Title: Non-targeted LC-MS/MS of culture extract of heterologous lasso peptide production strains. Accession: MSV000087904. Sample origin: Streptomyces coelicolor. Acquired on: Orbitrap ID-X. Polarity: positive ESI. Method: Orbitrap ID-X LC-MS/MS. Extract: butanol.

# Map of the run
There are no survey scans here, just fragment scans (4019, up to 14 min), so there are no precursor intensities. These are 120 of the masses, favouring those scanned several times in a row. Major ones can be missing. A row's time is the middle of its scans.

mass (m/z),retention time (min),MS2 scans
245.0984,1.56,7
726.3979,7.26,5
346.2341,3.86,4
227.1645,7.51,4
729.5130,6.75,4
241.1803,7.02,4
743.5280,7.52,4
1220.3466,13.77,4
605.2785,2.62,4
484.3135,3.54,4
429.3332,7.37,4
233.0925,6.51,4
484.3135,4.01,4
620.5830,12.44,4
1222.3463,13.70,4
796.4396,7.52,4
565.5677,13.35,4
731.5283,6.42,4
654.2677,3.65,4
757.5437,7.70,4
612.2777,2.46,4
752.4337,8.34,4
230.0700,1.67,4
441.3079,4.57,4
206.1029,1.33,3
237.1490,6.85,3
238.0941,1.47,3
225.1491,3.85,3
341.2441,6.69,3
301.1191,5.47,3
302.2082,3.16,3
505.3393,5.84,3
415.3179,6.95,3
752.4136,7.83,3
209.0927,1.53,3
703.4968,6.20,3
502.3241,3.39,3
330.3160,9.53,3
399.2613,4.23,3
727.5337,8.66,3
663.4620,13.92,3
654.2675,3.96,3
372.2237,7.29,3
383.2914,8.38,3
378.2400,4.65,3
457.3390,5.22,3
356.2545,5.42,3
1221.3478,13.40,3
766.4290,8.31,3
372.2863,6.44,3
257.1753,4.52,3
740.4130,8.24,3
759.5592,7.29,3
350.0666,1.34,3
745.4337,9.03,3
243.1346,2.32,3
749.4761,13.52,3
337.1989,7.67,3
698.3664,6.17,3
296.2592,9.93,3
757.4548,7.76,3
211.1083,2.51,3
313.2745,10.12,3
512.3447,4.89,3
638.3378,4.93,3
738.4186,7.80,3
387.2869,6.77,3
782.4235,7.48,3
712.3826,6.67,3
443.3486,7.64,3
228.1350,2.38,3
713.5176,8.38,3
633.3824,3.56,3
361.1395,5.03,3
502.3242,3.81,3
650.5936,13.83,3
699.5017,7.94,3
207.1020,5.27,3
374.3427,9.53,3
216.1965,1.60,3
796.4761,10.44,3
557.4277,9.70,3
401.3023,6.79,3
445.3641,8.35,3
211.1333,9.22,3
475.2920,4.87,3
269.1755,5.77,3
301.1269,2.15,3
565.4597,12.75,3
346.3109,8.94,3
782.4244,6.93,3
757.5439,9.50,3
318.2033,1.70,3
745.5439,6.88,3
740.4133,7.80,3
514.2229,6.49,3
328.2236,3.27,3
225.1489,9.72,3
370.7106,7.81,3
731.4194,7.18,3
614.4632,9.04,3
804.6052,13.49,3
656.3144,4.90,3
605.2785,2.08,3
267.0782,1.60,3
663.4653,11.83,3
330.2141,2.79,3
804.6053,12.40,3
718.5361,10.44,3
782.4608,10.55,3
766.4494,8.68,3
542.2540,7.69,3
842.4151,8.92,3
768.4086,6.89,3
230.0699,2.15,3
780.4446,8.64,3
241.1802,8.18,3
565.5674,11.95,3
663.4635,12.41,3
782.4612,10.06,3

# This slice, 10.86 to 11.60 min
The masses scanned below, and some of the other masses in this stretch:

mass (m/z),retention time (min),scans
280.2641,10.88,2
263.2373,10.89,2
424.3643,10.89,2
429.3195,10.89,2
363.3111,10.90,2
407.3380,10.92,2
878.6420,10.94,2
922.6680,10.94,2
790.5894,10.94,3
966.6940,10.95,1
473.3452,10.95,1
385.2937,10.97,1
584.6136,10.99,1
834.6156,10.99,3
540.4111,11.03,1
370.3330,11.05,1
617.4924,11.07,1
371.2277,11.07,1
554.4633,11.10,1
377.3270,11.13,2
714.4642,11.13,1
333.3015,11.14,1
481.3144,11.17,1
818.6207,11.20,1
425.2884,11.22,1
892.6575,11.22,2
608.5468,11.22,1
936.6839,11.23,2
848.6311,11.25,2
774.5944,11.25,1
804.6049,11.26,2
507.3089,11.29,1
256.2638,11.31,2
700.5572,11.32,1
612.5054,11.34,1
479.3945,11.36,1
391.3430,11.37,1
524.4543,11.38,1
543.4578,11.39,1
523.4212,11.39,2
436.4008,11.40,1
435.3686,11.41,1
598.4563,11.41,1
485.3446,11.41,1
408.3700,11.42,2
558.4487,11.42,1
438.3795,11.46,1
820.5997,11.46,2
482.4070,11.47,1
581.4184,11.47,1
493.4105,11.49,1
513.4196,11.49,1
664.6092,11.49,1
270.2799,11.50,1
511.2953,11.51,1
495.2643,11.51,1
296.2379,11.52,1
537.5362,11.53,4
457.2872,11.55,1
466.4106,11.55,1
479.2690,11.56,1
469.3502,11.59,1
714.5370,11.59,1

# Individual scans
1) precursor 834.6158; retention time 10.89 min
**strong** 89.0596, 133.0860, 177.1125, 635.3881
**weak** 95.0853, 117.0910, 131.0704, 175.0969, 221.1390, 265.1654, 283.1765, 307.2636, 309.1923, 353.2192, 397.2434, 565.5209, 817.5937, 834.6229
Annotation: Likely formula C41H84O15 ([M+NH4]+, ion C41H88NO15+). A better scan would help confirm this. Confidence 0.78.
Ranked candidates for C41H84O15 [M+NH4]+: CCCCCCCCCCCCCOCCOCCOCCOCCOCCOCCOCCOCCOCCOCCOCCOCCOCCOCCO, p=0.27 | CC(C)CCCCCCCCCCOCCOCCOCCOCCOCCOCCOCCOCCOCCOCCOCCOCCOCCOCCO, p=0.04 | other, p=0.69
Peaks: 89.0596: C4H9O2+ | 117.0910: C6H13O2+ | 131.0704: C6H11O3+ | 133.0860: C6H13O3+ | 175.0969: C8H15O4+ | 177.1125: C8H17O4+ | 221.1390: C10H21O5+ | 309.1923: C14H29O7+ | 834.6229: precursor

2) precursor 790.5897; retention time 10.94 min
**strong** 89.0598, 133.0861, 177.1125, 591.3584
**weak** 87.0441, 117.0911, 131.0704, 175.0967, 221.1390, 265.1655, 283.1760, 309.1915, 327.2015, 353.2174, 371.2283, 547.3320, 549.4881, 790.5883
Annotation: Likely formula C39H80O14 ([M+NH4]+, ion C39H84NO14+). Confidence 0.77.
Peaks: 87.0441: C4H7O2+ | 89.0598: C4H9O2+ | 117.0911: C6H13O2+ | 131.0704: C6H11O3+ | 133.0861: C6H13O3+ | 175.0967: C8H15O4+ | 177.1125: C8H17O4+ | 221.1390: C10H21O5+ | 591.3584: C26H55O14+ | 790.5883: precursor

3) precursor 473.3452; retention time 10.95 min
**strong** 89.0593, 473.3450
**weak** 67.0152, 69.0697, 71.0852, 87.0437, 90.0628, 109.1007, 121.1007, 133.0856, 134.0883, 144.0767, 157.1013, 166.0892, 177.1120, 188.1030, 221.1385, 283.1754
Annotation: Tentatively Hexaethylene glycol monododecyl ether, CCCCCCCCCCCCOCCOCCOCCOCCOCCOCCO or a related isomer (C24H50O7, [M+Na]+). Confidence 0.52.
Peaks: 71.0852: C5H11+ | 87.0437: C4H7O2+ | 283.1754: C12H27O7+ | 473.3450: precursor

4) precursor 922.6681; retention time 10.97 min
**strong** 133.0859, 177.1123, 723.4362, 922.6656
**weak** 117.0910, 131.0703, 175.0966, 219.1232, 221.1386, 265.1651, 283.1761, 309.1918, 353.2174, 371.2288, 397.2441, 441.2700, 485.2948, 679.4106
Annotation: Best ion formula, uncertain: C45H96NO17+. Confidence 0.61.
Ranked candidates for C45H92O17 [M+NH4]+: CCCCCCCCCCCCCOCCOCCOCCOCCOCCOCCOCCOCCOCCOCCOCCOCCOCCOCCOCCOCCO, p=0.32 | other, p=0.68
Peaks: 131.0703: C6H11O3+ | 133.0859: C6H13O3+ | 175.0966: C8H15O4+ | 177.1123: C8H17O4+ | 221.1386: C10H21O5+ | 723.4362: C32H67O17+ | 922.6656: precursor

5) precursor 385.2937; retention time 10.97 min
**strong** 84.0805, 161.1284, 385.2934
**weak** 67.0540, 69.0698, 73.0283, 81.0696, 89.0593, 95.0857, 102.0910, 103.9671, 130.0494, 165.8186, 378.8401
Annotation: Small ions: 161.1284 C7H17N2O2+, 130.0494 C5H8NO3+, 95.0857 C7H11+, 89.0593 C4H9O2+, 84.0805 C5H10N+, 81.0696 C6H9+, 73.0283 C3H5O2+, 69.0698 C5H9+.

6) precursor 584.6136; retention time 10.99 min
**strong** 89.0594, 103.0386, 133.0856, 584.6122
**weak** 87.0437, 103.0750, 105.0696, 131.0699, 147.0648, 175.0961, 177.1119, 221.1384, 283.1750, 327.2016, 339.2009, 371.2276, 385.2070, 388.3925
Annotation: Small ions: 103.0386 C4H7O3+, 89.0594 C4H9O2+, 87.0437 C4H7O2+.

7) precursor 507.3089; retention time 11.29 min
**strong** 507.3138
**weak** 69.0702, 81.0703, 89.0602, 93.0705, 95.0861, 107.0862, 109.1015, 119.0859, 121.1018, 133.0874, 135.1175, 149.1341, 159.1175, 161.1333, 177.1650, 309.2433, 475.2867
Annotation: Small ions: 159.1175 C12H15+, 135.1175 C10H15+, 121.1018 C9H13+, 119.0859 C9H11+, 109.1015 C8H13+, 107.0862 C8H11+, 95.0861 C7H11+, 93.0705 C7H9+, 89.0602 C4H9O2+, 81.0703 C6H9+, 69.0702 C5H9+.

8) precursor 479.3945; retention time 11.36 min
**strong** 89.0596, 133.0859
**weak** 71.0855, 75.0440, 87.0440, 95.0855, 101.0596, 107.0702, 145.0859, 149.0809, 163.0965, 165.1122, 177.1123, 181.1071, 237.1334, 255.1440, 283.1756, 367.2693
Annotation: Likely formula C26H54O7 ([M+H]+, ion C26H55O7+). Confidence 0.91.
Ranked candidates for C26H54O7 [M+H]+: 3,6,9,12,15,18-Hexaoxadotriacontan-1-ol, CCCCCCCCCCCCCCOCCOCCOCCOCCOCCOCCO, p=0.29 | CCCCCCCCCCCCC(C)OCCOCCOCCOCCOCCOCCO (in silico), p=0.05 | other, p=0.66
Peaks: 71.0855: C5H11+ | 75.0440: C3H7O2+ | 87.0440: C4H7O2+ | 101.0596: C5H9O2+ | 107.0702: C4H11O3+ | 145.0859: C7H13O3+ | 149.0809: C6H13O4+ | 163.0965: C7H15O4+ | 181.1071: C7H17O5+ | 255.1440: C10H23O7+ | 283.1756: C12H27O7+ | 367.2693: C18H39O7+

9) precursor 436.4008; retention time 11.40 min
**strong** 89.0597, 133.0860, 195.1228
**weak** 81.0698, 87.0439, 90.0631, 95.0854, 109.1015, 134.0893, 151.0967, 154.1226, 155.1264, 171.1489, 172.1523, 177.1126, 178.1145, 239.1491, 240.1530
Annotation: Likely formula C24H50O5 ([M+NH4]+, ion C24H54NO5+). Confidence 0.93. Class: Organooxygen compounds.
Ranked candidates for C24H50O5 [M+NH4]+: 2-[2-[2-(2-hexadecoxyethoxy)ethoxy]ethoxy]ethanol, CCCCCCCCCCCCCCCCOCCOCCOCCOCCO, p=0.51 | other, p=0.49
Peaks: 87.0439: C4H7O2+ | 151.0967: C6H15O4+ | 154.1226: C9H16NO+ | 195.1228: C8H19O5+

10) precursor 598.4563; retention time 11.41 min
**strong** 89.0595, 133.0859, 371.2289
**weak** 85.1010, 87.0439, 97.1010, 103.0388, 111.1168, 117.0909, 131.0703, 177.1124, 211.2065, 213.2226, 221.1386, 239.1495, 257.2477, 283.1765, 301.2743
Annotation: Likely formula C30H60O10 ([M+NH4]+, ion C30H64NO10+). Confidence 0.93.
Ranked candidates for C30H60O10 [M+NH4]+: CCCCCCCCCCCCCC(=O)OCCOCCOCCOCCOCCOCCOCCOCCO, p=0.22 | other, p=0.78
Peaks: 85.1010: C6H13+ | 87.0439: C4H7O2+ | 89.0595: C4H9O2+ | 103.0388: C4H7O3+ | 117.0909: C6H13O2+ | 133.0859: C6H13O3+ | 177.1124: C8H17O4+ | 211.2065: C14H27O+ | 221.1386: C10H21O5+ | 283.1765: C12H27O7+ | 301.2743: C18H37O3+ | 371.2289: C16H35O9+

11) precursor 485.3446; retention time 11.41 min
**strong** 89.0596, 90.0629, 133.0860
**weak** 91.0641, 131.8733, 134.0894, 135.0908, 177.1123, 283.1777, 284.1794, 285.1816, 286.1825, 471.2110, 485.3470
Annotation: Small ions: 133.0860 C6H13O3+, 89.0596 C4H9O2+.

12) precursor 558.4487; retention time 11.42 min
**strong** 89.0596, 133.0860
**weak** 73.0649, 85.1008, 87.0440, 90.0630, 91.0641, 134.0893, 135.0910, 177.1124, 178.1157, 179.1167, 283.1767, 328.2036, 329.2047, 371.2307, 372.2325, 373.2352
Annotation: Best ion formula, uncertain: C28H62NO9+. The selected precursor is its M+2 isotope peak. Confidence 0.71.

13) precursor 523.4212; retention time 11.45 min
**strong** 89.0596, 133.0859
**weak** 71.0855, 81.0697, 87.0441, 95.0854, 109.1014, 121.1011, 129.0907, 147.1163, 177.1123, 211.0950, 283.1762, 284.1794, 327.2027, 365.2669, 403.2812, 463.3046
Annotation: Likely formula C28H58O8 ([M+H]+, ion C28H59O8+). Confidence 0.93.
Ranked candidates for C28H58O8 [M+H]+: CCCCCCCCCCCCCCOCCOCCOCCOCCOCCOCCOCCO, p=0.40 | CCCCCCCCCCCCC(C)OCCOCCOCCOCCOCCOCCOCCO (in silico), p=0.04 | other, p=0.56
Peaks: 81.0697: C6H9+ | 87.0441: C4H7O2+ | 95.0854: C7H11+ | 109.1014: C8H13+ | 147.1163: C11H15+ | 283.1762: C12H27O7+ | 327.2027: C14H31O8+

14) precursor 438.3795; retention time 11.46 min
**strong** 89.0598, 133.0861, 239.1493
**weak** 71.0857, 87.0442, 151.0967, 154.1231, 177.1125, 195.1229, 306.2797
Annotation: Likely formula C23H48O6 ([M+NH4]+, ion C23H52NO6+). Confidence 0.89.
Ranked candidates for C23H48O6 [M+NH4]+: 2-[2-[2-[2-(2-tridecoxyethoxy)ethoxy]ethoxy]ethoxy]ethanol, CCCCCCCCCCCCCOCCOCCOCCOCCOCCO, p=0.20 | CCCCCCCCCCCC(C)OCCOCCOCCOCCOCCO (in silico), p=0.11 | other, p=0.69
Peaks: 151.0967: C6H15O4+ | 195.1229: C8H19O5+ | 239.1493: C10H23O6+

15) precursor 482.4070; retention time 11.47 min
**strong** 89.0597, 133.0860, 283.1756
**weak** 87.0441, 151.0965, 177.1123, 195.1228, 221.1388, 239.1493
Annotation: Likely formula C25H52O7 ([M+NH4]+, ion C25H56NO7+). Confidence 0.89. Class: Organooxygen compounds.
Ranked candidates for C25H52O7 [M+NH4]+: CCCCCCCCCCCCCOCCOCCOCCOCCOCCOCCO, p=0.27 | CCCCCCCCCCCC(C)OCCOCCOCCOCCOCCOCCO (in silico), p=0.08 | other, p=0.65
Peaks: 195.1228: C8H19O5+ | 239.1493: C10H23O6+ | 283.1756: C12H27O7+

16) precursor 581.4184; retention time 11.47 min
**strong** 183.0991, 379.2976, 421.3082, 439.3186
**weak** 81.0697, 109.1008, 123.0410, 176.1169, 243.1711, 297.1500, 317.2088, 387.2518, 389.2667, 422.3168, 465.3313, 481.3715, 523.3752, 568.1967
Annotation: Candidate ion formulas, none certain: C35H58NaO5+ 0.20.

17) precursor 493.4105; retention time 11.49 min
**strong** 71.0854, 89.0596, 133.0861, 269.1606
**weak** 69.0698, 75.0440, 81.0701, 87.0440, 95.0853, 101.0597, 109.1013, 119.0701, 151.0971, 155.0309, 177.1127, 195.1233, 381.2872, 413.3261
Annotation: Likely formula C27H56O7 ([M+H]+, ion C27H57O7+). Confidence 0.84.
Ranked candidates for C27H56O7 [M+H]+: CCCCCCCCCCCCCCCCOCC(O)COCCOCCOCCOCCO (in silico), p=0.09 | CCCCC(CC)COCC(COCCOCCOCCOCCO)OCC(CC)CCCC (in silico), p=0.04 | other, p=0.87
Peaks: 69.0698: C5H9+ | 71.0854: C5H11+ | 75.0440: C3H7O2+ | 81.0701: C6H9+ | 87.0440: C4H7O2+ | 95.0853: C7H11+ | 101.0597: C5H9O2+ | 109.1013: C8H13+ | 119.0701: C5H11O3+ | 151.0971: C6H15O4+ | 195.1233: C8H19O5+ | 269.1606: C11H25O7+ | 413.3261: C24H45O5+

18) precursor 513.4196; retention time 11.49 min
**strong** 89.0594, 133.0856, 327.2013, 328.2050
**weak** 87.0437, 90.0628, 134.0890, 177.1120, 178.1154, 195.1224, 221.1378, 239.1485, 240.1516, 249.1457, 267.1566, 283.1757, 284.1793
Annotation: Likely formula C26H54O8 ([M+NH4]+, ion C26H58NO8+). The selected precursor is its M+1 isotope peak. Confidence 0.73.

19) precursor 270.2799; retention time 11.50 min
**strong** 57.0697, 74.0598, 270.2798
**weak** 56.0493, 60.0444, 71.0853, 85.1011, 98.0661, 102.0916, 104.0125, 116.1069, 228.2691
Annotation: The ion is C17H36NO+. Possibly formed in the source. Confidence 1.00.
Peaks: 56.0493: C3H6N+ | 57.0697: C4H9+ | 71.0853: C5H11+ | 74.0598: C3H8NO+ | 228.2691: C15H34N+ (loss of C2H2O) | 270.2798: precursor

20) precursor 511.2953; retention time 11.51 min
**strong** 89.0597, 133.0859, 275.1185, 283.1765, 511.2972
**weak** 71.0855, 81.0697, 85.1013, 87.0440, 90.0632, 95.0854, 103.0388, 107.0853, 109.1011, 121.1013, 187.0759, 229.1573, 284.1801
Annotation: Small ions: 133.0859 C6H13O3+, 121.1013 C9H13+, 109.1011 C8H13+, 107.0853 C8H11+, 103.0388 C4H7O3+, 95.0854 C7H11+, 89.0597 C4H9O2+, 87.0440 C4H7O2+, 85.1013 C6H13+, 81.0697 C6H9+, 71.0855 C5H11+. Candidate ion formulas, none certain: C25H43N4O5S+ 0.15.

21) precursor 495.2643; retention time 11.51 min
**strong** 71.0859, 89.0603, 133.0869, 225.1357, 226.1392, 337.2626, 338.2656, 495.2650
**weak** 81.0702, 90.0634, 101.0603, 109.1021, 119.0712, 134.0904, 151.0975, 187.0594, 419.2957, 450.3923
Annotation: Small ions: 101.0603 C5H9O2+, 89.0603 C4H9O2+, 81.0702 C6H9+, 71.0859 C5H11+.

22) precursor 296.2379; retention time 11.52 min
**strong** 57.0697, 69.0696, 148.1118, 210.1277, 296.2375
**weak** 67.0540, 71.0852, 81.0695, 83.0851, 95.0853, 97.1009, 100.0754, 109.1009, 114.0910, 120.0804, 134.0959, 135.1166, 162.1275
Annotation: Likely formula C21H29N ([M+H]+, ion C21H30N+). A better scan would help confirm this. Confidence 0.87.
Peaks: 57.0697: C4H9+ | 67.0540: C5H7+ | 69.0696: C5H9+ | 71.0852: C5H11+ | 81.0695: C6H9+ | 83.0851: C6H11+ | 95.0853: C7H11+ | 97.1009: C7H13+ | 109.1009: C8H13+ | 120.0804: C8H10N+ | 134.0959: C9H12N+ | 135.1166: C10H15+ | 148.1118: C10H14N+ | 162.1275: C11H16N+ | 210.1277: C15H16N+ (loss of C6H14) | 296.2375: precursor

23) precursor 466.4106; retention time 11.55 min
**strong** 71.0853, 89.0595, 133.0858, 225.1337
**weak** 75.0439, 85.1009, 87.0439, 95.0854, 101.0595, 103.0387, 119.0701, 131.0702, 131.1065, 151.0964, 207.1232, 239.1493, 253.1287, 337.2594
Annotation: Tentatively CCCCCCCCCCCCCCCOCCOCCOCCOCCOCCO or a related isomer (C25H52O6, [M+NH4]+). Confidence 0.50.
Peaks: 71.0853: C5H11+ | 75.0439: C3H7O2+ | 85.1009: C6H13+ | 87.0439: C4H7O2+ | 101.0595: C5H9O2+ | 103.0387: C4H7O3+ | 119.0701: C5H11O3+ | 151.0964: C6H15O4+ | 207.1232: C9H19O5+ | 225.1337: C9H21O6+ | 239.1493: C10H23O6+ | 337.2594: C17H37O6+

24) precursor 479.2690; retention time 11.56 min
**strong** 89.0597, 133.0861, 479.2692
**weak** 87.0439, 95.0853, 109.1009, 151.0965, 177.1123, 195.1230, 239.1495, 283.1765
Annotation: Best ion formula, uncertain: C28H41NaO3P+. This ion alone may not settle the call.

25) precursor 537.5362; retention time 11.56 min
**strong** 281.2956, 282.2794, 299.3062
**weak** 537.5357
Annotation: [M+H]+ of C34H68N2O2; probably N-[2-(hexadecanoylamino)ethyl]hexadecanamide, CCCCCCCCCCCCCCCC(=O)NCCNC(=O)CCCCCCCCCCCCCCC or a near isomer. Confidence 0.73. Class: Fatty Acyls.
Peaks: 281.2956: C18H37N2+ | 282.2794: C18H36NO+ | 299.3062: C18H39N2O+ | 537.5357: precursor

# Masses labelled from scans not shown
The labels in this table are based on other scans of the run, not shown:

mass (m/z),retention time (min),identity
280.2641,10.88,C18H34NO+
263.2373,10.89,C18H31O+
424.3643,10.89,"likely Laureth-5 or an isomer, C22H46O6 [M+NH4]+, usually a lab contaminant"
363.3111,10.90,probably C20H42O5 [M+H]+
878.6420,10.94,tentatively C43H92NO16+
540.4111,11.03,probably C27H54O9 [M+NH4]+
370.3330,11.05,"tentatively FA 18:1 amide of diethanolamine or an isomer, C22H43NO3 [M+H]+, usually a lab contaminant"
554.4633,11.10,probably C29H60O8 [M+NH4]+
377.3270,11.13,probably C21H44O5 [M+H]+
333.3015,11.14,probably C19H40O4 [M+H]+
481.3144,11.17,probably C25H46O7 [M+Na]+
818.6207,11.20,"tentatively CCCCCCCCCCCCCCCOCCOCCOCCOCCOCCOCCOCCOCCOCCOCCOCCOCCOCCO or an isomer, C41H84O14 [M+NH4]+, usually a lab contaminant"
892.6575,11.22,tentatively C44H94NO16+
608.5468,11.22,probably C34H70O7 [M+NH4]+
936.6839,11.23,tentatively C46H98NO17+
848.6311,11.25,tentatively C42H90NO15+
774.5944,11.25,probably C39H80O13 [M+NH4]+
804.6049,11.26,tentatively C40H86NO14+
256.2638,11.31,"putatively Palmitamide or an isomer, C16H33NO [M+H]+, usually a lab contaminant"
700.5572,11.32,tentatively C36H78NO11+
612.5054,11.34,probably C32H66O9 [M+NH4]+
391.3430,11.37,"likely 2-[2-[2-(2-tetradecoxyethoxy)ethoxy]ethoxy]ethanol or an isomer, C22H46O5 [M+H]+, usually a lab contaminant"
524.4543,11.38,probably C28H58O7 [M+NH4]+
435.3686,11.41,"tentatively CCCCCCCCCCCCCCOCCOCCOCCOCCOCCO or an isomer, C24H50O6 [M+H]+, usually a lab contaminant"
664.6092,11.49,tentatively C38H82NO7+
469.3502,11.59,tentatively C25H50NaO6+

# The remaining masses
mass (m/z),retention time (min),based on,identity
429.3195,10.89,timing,"probably [M+Na]+ of the molecule that gives 424.3643 (likely Laureth-5 or an isomer), usually a lab contaminant"
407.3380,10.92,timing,"probably [M+H]+ of the molecule that gives 424.3643 (likely Laureth-5 or an isomer), usually a lab contaminant"
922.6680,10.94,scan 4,tentatively C45H96NO17+
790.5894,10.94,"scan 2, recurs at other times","probably C39H80O14 [M+NH4]+ (perhaps background, or a peak's tail)"
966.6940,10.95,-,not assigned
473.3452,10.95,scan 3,"tentatively Hexaethylene glycol monododecyl ether or an isomer, C24H50O7 [M+Na]+, usually a lab contaminant"
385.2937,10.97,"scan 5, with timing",probably [M+Na]+ of the molecule that gives 363.3111 (C20H42O5)
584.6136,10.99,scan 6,not assigned
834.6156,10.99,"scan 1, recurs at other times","probably C41H84O15 [M+NH4]+ (perhaps background, or a peak's tail)"
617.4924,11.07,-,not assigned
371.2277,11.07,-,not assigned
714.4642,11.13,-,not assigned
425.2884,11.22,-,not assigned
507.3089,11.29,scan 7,not assigned
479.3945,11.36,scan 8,probably C26H54O7 [M+H]+
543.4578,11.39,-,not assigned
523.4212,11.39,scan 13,probably C28H58O8 [M+H]+
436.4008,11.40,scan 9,probably C24H50O5 [M+NH4]+
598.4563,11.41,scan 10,probably C30H60O10 [M+NH4]+
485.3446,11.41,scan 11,not assigned
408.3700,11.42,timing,"probably [M+NH4]+ of the molecule that gives 391.3430 (C22H46O5), usually a lab contaminant"
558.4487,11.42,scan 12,perhaps an isotope peak of C28H62NO9+
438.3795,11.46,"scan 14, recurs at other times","probably C23H48O6 [M+NH4]+ (perhaps background, or a peak's tail)"
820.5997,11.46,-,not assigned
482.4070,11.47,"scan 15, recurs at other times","probably C25H52O7 [M+NH4]+ (perhaps background, or a peak's tail)"
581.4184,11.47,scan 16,not assigned
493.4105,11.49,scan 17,probably C27H56O7 [M+H]+
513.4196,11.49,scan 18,perhaps an isotope peak of C26H58NO8+
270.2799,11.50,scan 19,C17H36NO+
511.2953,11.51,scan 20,not assigned
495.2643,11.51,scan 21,not assigned
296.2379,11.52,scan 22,probably C21H29N [M+H]+
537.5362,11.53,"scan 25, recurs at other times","likely N-[2-(hexadecanoylamino)ethyl]hexadecanamide or an isomer, C34H68N2O2 [M+H]+, usually a lab contaminant (perhaps background, or a peak's tail)"
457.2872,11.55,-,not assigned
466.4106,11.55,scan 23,"tentatively CCCCCCCCCCCCCCCOCCOCCOCCOCCOCCO or an isomer, C25H52O6 [M+NH4]+, usually a lab contaminant"
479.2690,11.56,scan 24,tentatively C28H41NaO3P+
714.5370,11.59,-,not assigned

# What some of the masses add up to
- At 10.89 min, 3 masses probably come from one molecule, likely Laureth-5 or an isomer (C22H46O6), usually a lab contaminant: 424.3643 [M+NH4]+, 407.3380 [M+H]+ and 429.3195 [M+Na]+.
- At 10.90 min, 2 masses probably come from one molecule, C20H42O5: 363.3111 [M+H]+ and 385.2937 [M+Na]+.
- At 11.37 min, 2 masses probably come from one molecule, likely 2-[2-[2-(2-tetradecoxyethoxy)ethoxy]ethoxy]ethanol or an isomer (C22H46O5), usually a lab contaminant: 391.3430 [M+H]+ and 408.3700 [M+NH4]+.